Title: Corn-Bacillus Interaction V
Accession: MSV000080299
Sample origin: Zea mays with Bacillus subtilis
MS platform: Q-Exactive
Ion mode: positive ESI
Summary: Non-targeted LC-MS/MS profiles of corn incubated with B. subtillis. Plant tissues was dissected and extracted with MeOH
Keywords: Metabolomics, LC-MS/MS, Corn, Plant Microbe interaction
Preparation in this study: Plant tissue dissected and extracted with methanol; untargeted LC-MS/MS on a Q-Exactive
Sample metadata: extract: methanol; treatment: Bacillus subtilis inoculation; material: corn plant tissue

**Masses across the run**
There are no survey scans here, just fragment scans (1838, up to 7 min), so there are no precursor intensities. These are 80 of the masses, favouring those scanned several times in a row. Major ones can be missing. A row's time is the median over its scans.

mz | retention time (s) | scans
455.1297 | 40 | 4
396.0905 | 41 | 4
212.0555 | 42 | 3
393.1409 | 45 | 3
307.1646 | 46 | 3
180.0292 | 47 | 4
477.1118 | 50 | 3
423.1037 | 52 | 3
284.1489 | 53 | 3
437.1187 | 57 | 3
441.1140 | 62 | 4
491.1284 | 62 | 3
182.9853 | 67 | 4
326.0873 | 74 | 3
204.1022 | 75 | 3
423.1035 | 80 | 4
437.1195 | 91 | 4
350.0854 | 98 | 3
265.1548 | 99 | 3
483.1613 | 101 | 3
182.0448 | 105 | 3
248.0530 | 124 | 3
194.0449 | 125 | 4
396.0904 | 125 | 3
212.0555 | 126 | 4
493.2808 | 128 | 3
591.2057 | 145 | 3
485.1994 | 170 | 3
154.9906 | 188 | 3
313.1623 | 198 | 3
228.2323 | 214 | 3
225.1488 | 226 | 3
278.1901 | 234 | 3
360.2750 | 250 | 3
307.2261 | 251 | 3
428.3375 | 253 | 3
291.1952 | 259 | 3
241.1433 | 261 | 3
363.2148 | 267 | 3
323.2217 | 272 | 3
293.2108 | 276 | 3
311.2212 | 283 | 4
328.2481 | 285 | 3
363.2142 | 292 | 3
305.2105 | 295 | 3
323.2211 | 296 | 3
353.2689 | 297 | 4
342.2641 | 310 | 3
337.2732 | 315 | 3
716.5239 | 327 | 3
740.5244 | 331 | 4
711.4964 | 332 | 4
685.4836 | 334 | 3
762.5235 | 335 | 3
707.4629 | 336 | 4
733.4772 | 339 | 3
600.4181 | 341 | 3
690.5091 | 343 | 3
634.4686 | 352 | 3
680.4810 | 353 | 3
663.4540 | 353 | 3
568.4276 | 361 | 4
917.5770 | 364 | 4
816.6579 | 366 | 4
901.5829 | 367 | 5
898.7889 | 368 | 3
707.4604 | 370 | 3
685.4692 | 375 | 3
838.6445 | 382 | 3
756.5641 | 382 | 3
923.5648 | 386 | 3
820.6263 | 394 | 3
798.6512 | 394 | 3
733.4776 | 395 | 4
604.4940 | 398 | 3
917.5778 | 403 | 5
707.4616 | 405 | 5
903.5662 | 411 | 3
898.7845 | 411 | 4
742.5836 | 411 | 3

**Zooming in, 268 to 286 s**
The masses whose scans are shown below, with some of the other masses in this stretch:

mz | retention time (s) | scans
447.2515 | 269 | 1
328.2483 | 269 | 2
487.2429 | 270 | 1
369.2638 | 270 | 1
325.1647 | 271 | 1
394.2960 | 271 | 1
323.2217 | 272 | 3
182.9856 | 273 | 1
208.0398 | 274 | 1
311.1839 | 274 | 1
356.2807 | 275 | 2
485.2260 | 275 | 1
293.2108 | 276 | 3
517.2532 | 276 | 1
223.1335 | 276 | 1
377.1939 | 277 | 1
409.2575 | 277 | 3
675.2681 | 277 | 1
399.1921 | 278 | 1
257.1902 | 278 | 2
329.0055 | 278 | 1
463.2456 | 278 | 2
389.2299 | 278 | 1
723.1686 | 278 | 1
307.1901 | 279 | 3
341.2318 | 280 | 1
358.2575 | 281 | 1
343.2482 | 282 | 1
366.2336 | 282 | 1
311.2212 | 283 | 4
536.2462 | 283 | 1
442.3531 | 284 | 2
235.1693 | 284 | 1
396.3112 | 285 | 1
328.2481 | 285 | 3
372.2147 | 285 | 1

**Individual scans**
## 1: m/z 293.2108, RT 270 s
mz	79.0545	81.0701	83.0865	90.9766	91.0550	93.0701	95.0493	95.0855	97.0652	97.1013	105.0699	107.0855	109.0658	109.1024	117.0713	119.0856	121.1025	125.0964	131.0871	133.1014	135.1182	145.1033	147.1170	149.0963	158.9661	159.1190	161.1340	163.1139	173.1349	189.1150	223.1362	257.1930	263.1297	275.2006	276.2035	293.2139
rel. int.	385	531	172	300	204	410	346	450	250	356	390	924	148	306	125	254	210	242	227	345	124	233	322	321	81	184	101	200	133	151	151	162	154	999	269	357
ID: Ion formula C18H29O3+; adduct and structure open. Estimated probability 1.00. Class: Fatty Acyls.
Peaks: 79.0545 = C6H7+; 81.0701 = C6H9+; 83.0865 = C6H11+; 91.0550 = C7H7+; 93.0701 = C7H9+; 95.0493 = C6H7O+ (C12H22O2 lost); 95.0855 = C7H11+ (C11H18O3 lost); 97.0652 = C6H9O+ (C12H20O2 lost); 97.1013 = C7H13+ (C11H16O3 lost); 105.0699 = C8H9+ (C10H20O3 lost); 107.0855 = C8H11+ (C10H18O3 lost); 109.0658 = C7H9O+ (C11H20O2 lost); 119.0856 = C9H11+ (C9H18O3 lost); 125.0964 = C8H13O+ (C10H16O2 lost); 133.1014 = C10H13+ (C8H16O3 lost); 147.1170 = C11H15+ (C7H14O3 lost); 149.0963 = C10H13O+ (C8H16O2 lost); 275.2006 = C18H27O2+ (H2O lost); 293.2139 = C18H29O3+ precursor

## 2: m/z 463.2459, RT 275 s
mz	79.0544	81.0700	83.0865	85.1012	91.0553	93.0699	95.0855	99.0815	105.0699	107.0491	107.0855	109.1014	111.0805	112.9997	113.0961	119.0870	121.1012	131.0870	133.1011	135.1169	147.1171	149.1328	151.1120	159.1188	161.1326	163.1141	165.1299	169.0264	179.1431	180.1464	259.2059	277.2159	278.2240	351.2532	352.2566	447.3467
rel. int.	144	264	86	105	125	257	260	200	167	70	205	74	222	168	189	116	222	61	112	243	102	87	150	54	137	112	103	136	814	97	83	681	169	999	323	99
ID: Small ions: 161.1326 C12H17+, 151.1120 C10H15O+, 149.1328 C11H17+, 147.1171 C11H15+, 135.1169 C10H15+, 133.1011 C10H13+, 121.1012 C9H13+, 109.1014 C8H13+, 107.0855 C8H11+, 105.0699 C8H9+, 99.0815 C6H11O+, 95.0855 C7H11+, 93.0699 C7H9+, 91.0553 C7H7+, 85.1012 C6H13+, 83.0865 C6H11+, 81.0700 C6H9+, 79.0544 C6H7+. Candidate ion formulas, none certain: C22H40O8P+, score 0.48.

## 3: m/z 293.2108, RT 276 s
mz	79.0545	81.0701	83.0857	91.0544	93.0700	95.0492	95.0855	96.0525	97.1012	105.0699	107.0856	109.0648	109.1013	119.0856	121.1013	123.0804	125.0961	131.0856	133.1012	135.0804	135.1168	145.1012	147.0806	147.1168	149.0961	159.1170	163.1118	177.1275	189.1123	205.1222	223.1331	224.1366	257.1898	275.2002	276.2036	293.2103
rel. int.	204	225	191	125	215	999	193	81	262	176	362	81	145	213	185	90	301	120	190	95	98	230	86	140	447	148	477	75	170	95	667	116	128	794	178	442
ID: Ion formula C18H29O3+; adduct and structure open. Estimated probability 1.00.
Peaks: 79.0545 = C6H7+; 81.0701 = C6H9+; 83.0857 = C6H11+; 91.0544 = C7H7+; 93.0700 = C7H9+; 95.0492 = C6H7O+ (C12H22O2 lost); 95.0855 = C7H11+ (C11H18O3 lost); 97.1012 = C7H13+ (C11H16O3 lost); 105.0699 = C8H9+ (C10H20O3 lost); 107.0856 = C8H11+ (C10H18O3 lost); 109.0648 = C7H9O+ (C11H20O2 lost); 109.1013 = C8H13+ (C10H16O3 lost); 119.0856 = C9H11+ (C9H18O3 lost); 121.1013 = C9H13+ (C9H16O3 lost); 123.0804 = C8H11O+ (C10H18O2 lost); 125.0961 = C8H13O+ (C10H16O2 lost); 131.0856 = C10H11+ (C8H18O3 lost); 133.1012 = C10H13+ (C8H16O3 lost); 135.0804 = C9H11O+ (C9H18O2 lost); 135.1168 = C10H15+ (C8H14O3 lost); 145.1012 = C11H13+ (C7H16O3 lost); 147.0806 = C10H11O+ (C8H18O2 lost); 147.1168 = C11H15+ (C7H14O3 lost); 149.0961 = C10H13O+ (C8H16O2 lost); 159.1170 = C12H15+ (C6H14O3 lost); 163.1118 = C11H15O+ (C7H14O2 lost); 177.1275 = C12H17O+ (C6H12O2 lost); 205.1222 = C13H17O2+ (C5H12O lost); 223.1331 = C13H19O3+ (C5H10 lost); 257.1898 = C18H25O+ (2 H2O lost); 275.2002 = C18H27O2+ (H2O lost); 293.2103 = C18H29O3+ precursor

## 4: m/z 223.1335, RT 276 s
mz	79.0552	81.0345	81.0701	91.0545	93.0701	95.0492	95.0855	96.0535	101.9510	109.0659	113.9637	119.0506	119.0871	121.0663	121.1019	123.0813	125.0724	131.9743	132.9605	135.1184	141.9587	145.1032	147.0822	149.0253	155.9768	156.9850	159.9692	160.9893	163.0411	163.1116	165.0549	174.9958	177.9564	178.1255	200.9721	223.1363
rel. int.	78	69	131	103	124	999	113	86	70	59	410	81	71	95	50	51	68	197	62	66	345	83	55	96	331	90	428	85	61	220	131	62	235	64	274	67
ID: Ion formula C13H19O3+; adduct and structure open. Possibly formed in the source. Some main peaks are unassigned, so the spectrum may be mixed.

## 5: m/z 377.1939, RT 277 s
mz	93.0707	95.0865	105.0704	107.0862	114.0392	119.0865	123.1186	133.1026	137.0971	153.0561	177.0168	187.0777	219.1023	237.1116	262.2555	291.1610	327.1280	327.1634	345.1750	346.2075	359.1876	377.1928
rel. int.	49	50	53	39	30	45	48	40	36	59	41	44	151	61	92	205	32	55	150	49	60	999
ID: Ion formula probably C19H30NaO6+. This scan alone may not settle the call. Estimated probability 0.82.
Peaks: 93.0707 = C7H9+; 95.0865 = C7H11+; 105.0704 = C8H9+; 107.0862 = C8H11+; 119.0865 = C9H11+; 137.0971 = C9H13O+; 177.0168 = C7H6NaO4+; 219.1023 = C13H15O3+; 237.1116 = C13H17O4+ (C6H13NaO2 lost); 291.1610 = C17H23O4+; 377.1928 = C19H30NaO6+ precursor

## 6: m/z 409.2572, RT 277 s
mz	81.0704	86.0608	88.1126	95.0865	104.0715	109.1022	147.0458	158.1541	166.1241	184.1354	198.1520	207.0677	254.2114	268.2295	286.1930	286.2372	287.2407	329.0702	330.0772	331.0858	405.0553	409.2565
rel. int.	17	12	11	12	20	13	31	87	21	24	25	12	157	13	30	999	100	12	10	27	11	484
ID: Ion formula probably C23H37O6+. This scan alone may not settle the call.

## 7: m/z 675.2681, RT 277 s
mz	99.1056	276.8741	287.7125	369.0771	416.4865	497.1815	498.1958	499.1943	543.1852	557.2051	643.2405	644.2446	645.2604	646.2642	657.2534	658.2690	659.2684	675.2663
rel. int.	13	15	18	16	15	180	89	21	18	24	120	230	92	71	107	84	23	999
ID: Losses from the precursor: CH2O to 645.2604, CH4O to 643.2405. Candidate ion formulas, none certain: C34H43O14+, score 0.11.

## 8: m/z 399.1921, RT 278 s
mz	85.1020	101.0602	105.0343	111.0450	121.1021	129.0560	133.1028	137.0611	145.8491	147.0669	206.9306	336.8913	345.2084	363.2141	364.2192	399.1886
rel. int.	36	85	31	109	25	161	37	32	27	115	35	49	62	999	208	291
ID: Likely formula C19H33ClO5 ([M+Na]+, ion C19H33ClNaO5+). Estimated probability 0.82.
Structure candidates for C19H33ClO5 [M+Na]+, most likely first: O=C(O)CCCCCCC1C(O)CC(O)C1C(O)=CCCCCCCl, p=0.07; O=C(O)CCCCCCC1C(O)CC(O)C1C=CC(O)CCCCCl, p=0.04; not listed, p=0.89
Peaks: 101.0602 = C5H9O2+; 111.0450 = C6H7O2+; 363.2141 = C19H32NaO5+ (HCl lost); 399.1886 = C19H33ClNaO5+ precursor

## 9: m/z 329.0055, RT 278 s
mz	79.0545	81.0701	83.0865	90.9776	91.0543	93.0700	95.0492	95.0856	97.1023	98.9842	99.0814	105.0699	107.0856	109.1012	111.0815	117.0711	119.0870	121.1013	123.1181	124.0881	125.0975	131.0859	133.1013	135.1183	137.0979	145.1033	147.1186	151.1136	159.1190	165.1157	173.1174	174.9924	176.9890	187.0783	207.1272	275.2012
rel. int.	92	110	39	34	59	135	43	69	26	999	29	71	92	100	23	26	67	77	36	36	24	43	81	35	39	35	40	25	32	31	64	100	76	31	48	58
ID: Small ions: 121.1013 C9H13+, 109.1012 C8H13+, 107.0856 C8H11+, 105.0699 C8H9+, 95.0856 C7H11+, 93.0700 C7H9+, 91.0543 C7H7+, 81.0701 C6H9+, 79.0545 C6H7+.

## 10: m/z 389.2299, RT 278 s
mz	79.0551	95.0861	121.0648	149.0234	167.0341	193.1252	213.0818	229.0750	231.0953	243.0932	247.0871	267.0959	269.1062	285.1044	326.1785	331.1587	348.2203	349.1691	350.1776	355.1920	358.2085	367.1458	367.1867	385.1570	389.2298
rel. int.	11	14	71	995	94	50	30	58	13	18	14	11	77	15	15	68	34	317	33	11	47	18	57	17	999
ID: Ion formula probably C21H34NaO5+. Another ion of the same compound would help confirm this. Estimated probability 0.50.
Peaks: 121.0648 = C8H9O+; 149.0234 = C8H5O3+; 167.0341 = C8H7O4+; 389.2298 = C21H34NaO5+ precursor

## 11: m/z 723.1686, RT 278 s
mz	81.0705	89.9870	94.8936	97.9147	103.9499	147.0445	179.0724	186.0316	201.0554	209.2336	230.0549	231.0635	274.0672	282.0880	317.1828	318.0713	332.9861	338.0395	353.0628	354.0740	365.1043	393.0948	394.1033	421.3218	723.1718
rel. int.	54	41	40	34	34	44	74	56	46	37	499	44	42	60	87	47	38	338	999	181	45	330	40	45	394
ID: Ion formula probably C37H32NaO14+. Another ion of the same compound would help confirm this. Estimated probability 0.61.
Peaks: 81.0705 = C6H9+; 147.0445 = C9H7O2+; 201.0554 = C12H9O3+; 230.0549 = C11H11NaO4+•; 231.0635 = C11H12NaO4+; 338.0395 = C16H11NaO7+•; 353.0628 = C17H14NaO7+; 354.0740 = C19H14O7+•; 723.1718 = C37H32NaO14+ precursor

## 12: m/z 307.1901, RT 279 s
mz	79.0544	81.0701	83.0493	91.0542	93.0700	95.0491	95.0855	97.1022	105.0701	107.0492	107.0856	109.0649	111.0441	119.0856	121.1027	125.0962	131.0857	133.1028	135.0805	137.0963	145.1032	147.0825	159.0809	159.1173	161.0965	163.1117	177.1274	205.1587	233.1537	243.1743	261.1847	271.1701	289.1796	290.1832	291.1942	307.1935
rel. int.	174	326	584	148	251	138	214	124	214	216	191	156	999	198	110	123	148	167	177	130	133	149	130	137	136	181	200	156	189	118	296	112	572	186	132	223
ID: Tentatively the lipid FA 18:5;O2 (C18H26O4, [M+H]+). Estimated probability 0.50.
Peaks: 79.0544 = C6H7+; 81.0701 = C6H9+; 83.0493 = C5H7O+; 91.0542 = C7H7+; 93.0700 = C7H9+; 95.0491 = C6H7O+; 95.0855 = C7H11+; 97.1022 = C7H13+; 105.0701 = C8H9+; 107.0492 = C7H7O+; 107.0856 = C8H11+; 109.0649 = C7H9O+ (C11H18O3 lost); 111.0441 = C6H7O2+ (C12H20O2 lost); 119.0856 = C9H11+ (C9H16O4 lost); 125.0962 = C8H13O+ (C10H14O3 lost); 131.0857 = C10H11+ (C8H16O4 lost); 135.0805 = C9H11O+ (C9H16O3 lost); 137.0963 = C9H13O+ (C9H14O3 lost); 159.0809 = C11H11O+ (C7H16O3 lost); 159.1173 = C12H15+ (C6H12O4 lost); 161.0965 = C11H13O+ (C7H14O3 lost); 163.1117 = C11H15O+ (C7H12O3 lost); 177.1274 = C12H17O+ (C6H10O3 lost); 205.1587 = C14H21O+ (C4H6O3 lost); 233.1537 = C15H21O2+ (C3H6O2 lost); 243.1743 = C17H23O+ (CH2O2 + H2O lost); 261.1847 = C17H25O2+ (CH2O2 lost); 271.1701 = C18H23O2+ (2 H2O lost); 289.1796 = C18H25O3+ (H2O lost); 307.1935 = C18H27O4+ precursor

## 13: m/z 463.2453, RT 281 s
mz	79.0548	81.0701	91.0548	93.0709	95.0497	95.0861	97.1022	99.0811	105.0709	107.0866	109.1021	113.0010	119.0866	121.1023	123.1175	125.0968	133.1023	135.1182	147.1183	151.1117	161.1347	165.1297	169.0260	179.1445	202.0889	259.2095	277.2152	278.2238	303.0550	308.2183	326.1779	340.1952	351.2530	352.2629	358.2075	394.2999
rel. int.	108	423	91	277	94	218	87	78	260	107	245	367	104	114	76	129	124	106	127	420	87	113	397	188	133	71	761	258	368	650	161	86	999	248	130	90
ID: Small ions: 125.0968 C8H13O+, 123.1175 C9H15+, 119.0866 C9H11+, 109.1021 C8H13+, 107.0866 C8H11+, 105.0709 C8H9+, 99.0811 C6H11O+, 97.1022 C7H13+, 95.0861 C7H11+, 95.0497 C6H7O+, 93.0709 C7H9+, 91.0548 C7H7+, 81.0701 C6H9+, 79.0548 C6H7+.

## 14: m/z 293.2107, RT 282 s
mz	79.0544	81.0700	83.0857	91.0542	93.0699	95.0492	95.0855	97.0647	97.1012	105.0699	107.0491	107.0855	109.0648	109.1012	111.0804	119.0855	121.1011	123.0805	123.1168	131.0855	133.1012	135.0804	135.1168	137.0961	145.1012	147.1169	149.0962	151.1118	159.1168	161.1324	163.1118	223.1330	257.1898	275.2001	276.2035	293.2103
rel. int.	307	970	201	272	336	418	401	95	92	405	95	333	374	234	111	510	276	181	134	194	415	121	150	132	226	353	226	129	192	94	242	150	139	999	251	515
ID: Ion formula C18H29O3+; adduct and structure open. Estimated probability 1.00. Class: Fatty Acyls.
Peaks: 79.0544 = C6H7+; 81.0700 = C6H9+; 83.0857 = C6H11+; 91.0542 = C7H7+; 93.0699 = C7H9+; 95.0492 = C6H7O+ (C12H22O2 lost); 95.0855 = C7H11+ (C11H18O3 lost); 97.0647 = C6H9O+ (C12H20O2 lost); 97.1012 = C7H13+ (C11H16O3 lost); 105.0699 = C8H9+ (C10H20O3 lost); 107.0491 = C7H7O+ (C11H22O2 lost); 107.0855 = C8H11+ (C10H18O3 lost); 109.0648 = C7H9O+ (C11H20O2 lost); 109.1012 = C8H13+ (C10H16O3 lost); 111.0804 = C7H11O+ (C11H18O2 lost); 119.0855 = C9H11+ (C9H18O3 lost); 121.1011 = C9H13+ (C9H16O3 lost); 123.0805 = C8H11O+ (C10H18O2 lost); 123.1168 = C9H15+ (C9H14O3 lost); 131.0855 = C10H11+ (C8H18O3 lost); 133.1012 = C10H13+ (C8H16O3 lost); 135.0804 = C9H11O+ (C9H18O2 lost); 135.1168 = C10H15+ (C8H14O3 lost); 137.0961 = C9H13O+ (C9H16O2 lost); 145.1012 = C11H13+ (C7H16O3 lost); 147.1169 = C11H15+ (C7H14O3 lost); 149.0962 = C10H13O+ (C8H16O2 lost); 151.1118 = C10H15O+ (C8H14O2 lost); 159.1168 = C12H15+ (C6H14O3 lost); 161.1324 = C12H17+ (C6H12O3 lost); 163.1118 = C11H15O+ (C7H14O2 lost); 223.1330 = C13H19O3+ (C5H10 lost); 257.1898 = C18H25O+ (2 H2O lost); 275.2001 = C18H27O2+ (H2O lost); 293.2103 = C18H29O3+ precursor

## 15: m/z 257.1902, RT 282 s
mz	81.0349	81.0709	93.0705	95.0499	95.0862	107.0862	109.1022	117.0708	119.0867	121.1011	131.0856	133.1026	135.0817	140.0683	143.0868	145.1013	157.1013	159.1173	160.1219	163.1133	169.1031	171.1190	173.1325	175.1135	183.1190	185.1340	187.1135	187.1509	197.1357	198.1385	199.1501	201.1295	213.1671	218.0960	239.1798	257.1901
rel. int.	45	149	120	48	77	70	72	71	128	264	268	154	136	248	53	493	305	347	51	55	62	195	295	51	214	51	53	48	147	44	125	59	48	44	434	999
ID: Ion formula C18H25O+; adduct and structure open. Estimated probability 1.00.
Peaks: 81.0709 = C6H9+ (C12H16O lost); 93.0705 = C7H9+ (C11H16O lost); 95.0499 = C6H7O+ (C12H18 lost); 95.0862 = C7H11+ (C11H14O lost); 107.0862 = C8H11+ (C10H14O lost); 109.1022 = C8H13+ (C10H12O lost); 117.0708 = C9H9+ (C9H16O lost); 121.1011 = C9H13+ (C9H12O lost); 131.0856 = C10H11+ (C8H14O lost); 145.1013 = C11H13+ (C7H12O lost); 157.1013 = C12H13+ (C6H12O lost); 159.1173 = C12H15+ (C6H10O lost); 173.1325 = C13H17+ (C5H8O lost); 239.1798 = C18H23+ (H2O lost); 257.1901 = C18H25O+ precursor

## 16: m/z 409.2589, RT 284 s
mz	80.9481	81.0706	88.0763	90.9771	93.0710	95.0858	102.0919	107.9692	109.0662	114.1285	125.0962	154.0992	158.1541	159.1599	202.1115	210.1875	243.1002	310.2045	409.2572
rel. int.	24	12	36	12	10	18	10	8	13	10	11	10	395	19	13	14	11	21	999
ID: Ion formula probably C23H37O6+. This scan alone may not settle the call.

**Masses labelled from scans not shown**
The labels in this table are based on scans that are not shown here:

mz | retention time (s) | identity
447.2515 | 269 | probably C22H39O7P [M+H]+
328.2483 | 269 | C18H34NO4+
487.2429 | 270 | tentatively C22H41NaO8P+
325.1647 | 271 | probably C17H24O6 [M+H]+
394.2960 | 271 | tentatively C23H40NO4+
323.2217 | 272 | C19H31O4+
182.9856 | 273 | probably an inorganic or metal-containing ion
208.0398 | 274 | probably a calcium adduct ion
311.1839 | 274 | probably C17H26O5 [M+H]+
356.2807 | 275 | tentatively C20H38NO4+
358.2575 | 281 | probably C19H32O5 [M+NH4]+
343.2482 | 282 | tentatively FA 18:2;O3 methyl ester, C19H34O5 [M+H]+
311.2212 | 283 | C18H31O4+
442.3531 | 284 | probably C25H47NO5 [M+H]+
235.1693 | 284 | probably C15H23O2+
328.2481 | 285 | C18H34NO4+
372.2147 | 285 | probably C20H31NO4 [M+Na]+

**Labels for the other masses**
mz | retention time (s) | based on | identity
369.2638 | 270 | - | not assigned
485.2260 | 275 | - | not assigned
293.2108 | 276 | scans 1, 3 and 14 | C18H29O3+
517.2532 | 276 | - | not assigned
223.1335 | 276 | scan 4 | probably C13H19O3+ (the spectrum may be mixed)
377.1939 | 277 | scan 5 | tentatively C19H30NaO6+
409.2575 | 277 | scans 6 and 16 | tentatively C23H37O6+
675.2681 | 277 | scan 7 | not assigned
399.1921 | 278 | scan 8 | probably C19H33ClO5 [M+Na]+
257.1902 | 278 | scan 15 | C18H25O+
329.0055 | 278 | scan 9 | not assigned
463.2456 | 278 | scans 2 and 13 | not assigned
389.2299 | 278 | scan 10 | tentatively C21H34NaO5+
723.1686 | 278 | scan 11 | tentatively C37H32NaO14+
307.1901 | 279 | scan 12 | tentatively FA 18:5;O2, C18H26O4 [M+H]+
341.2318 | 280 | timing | probably [M+H]+ of the molecule that gives 358.2575 (C19H32O5)
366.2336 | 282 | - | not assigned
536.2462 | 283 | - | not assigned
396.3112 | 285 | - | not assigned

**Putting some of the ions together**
- At 281 s, 2 masses probably come from one molecule, C19H32O5: 358.2575 [M+NH4]+ and 341.2318 [M+H]+.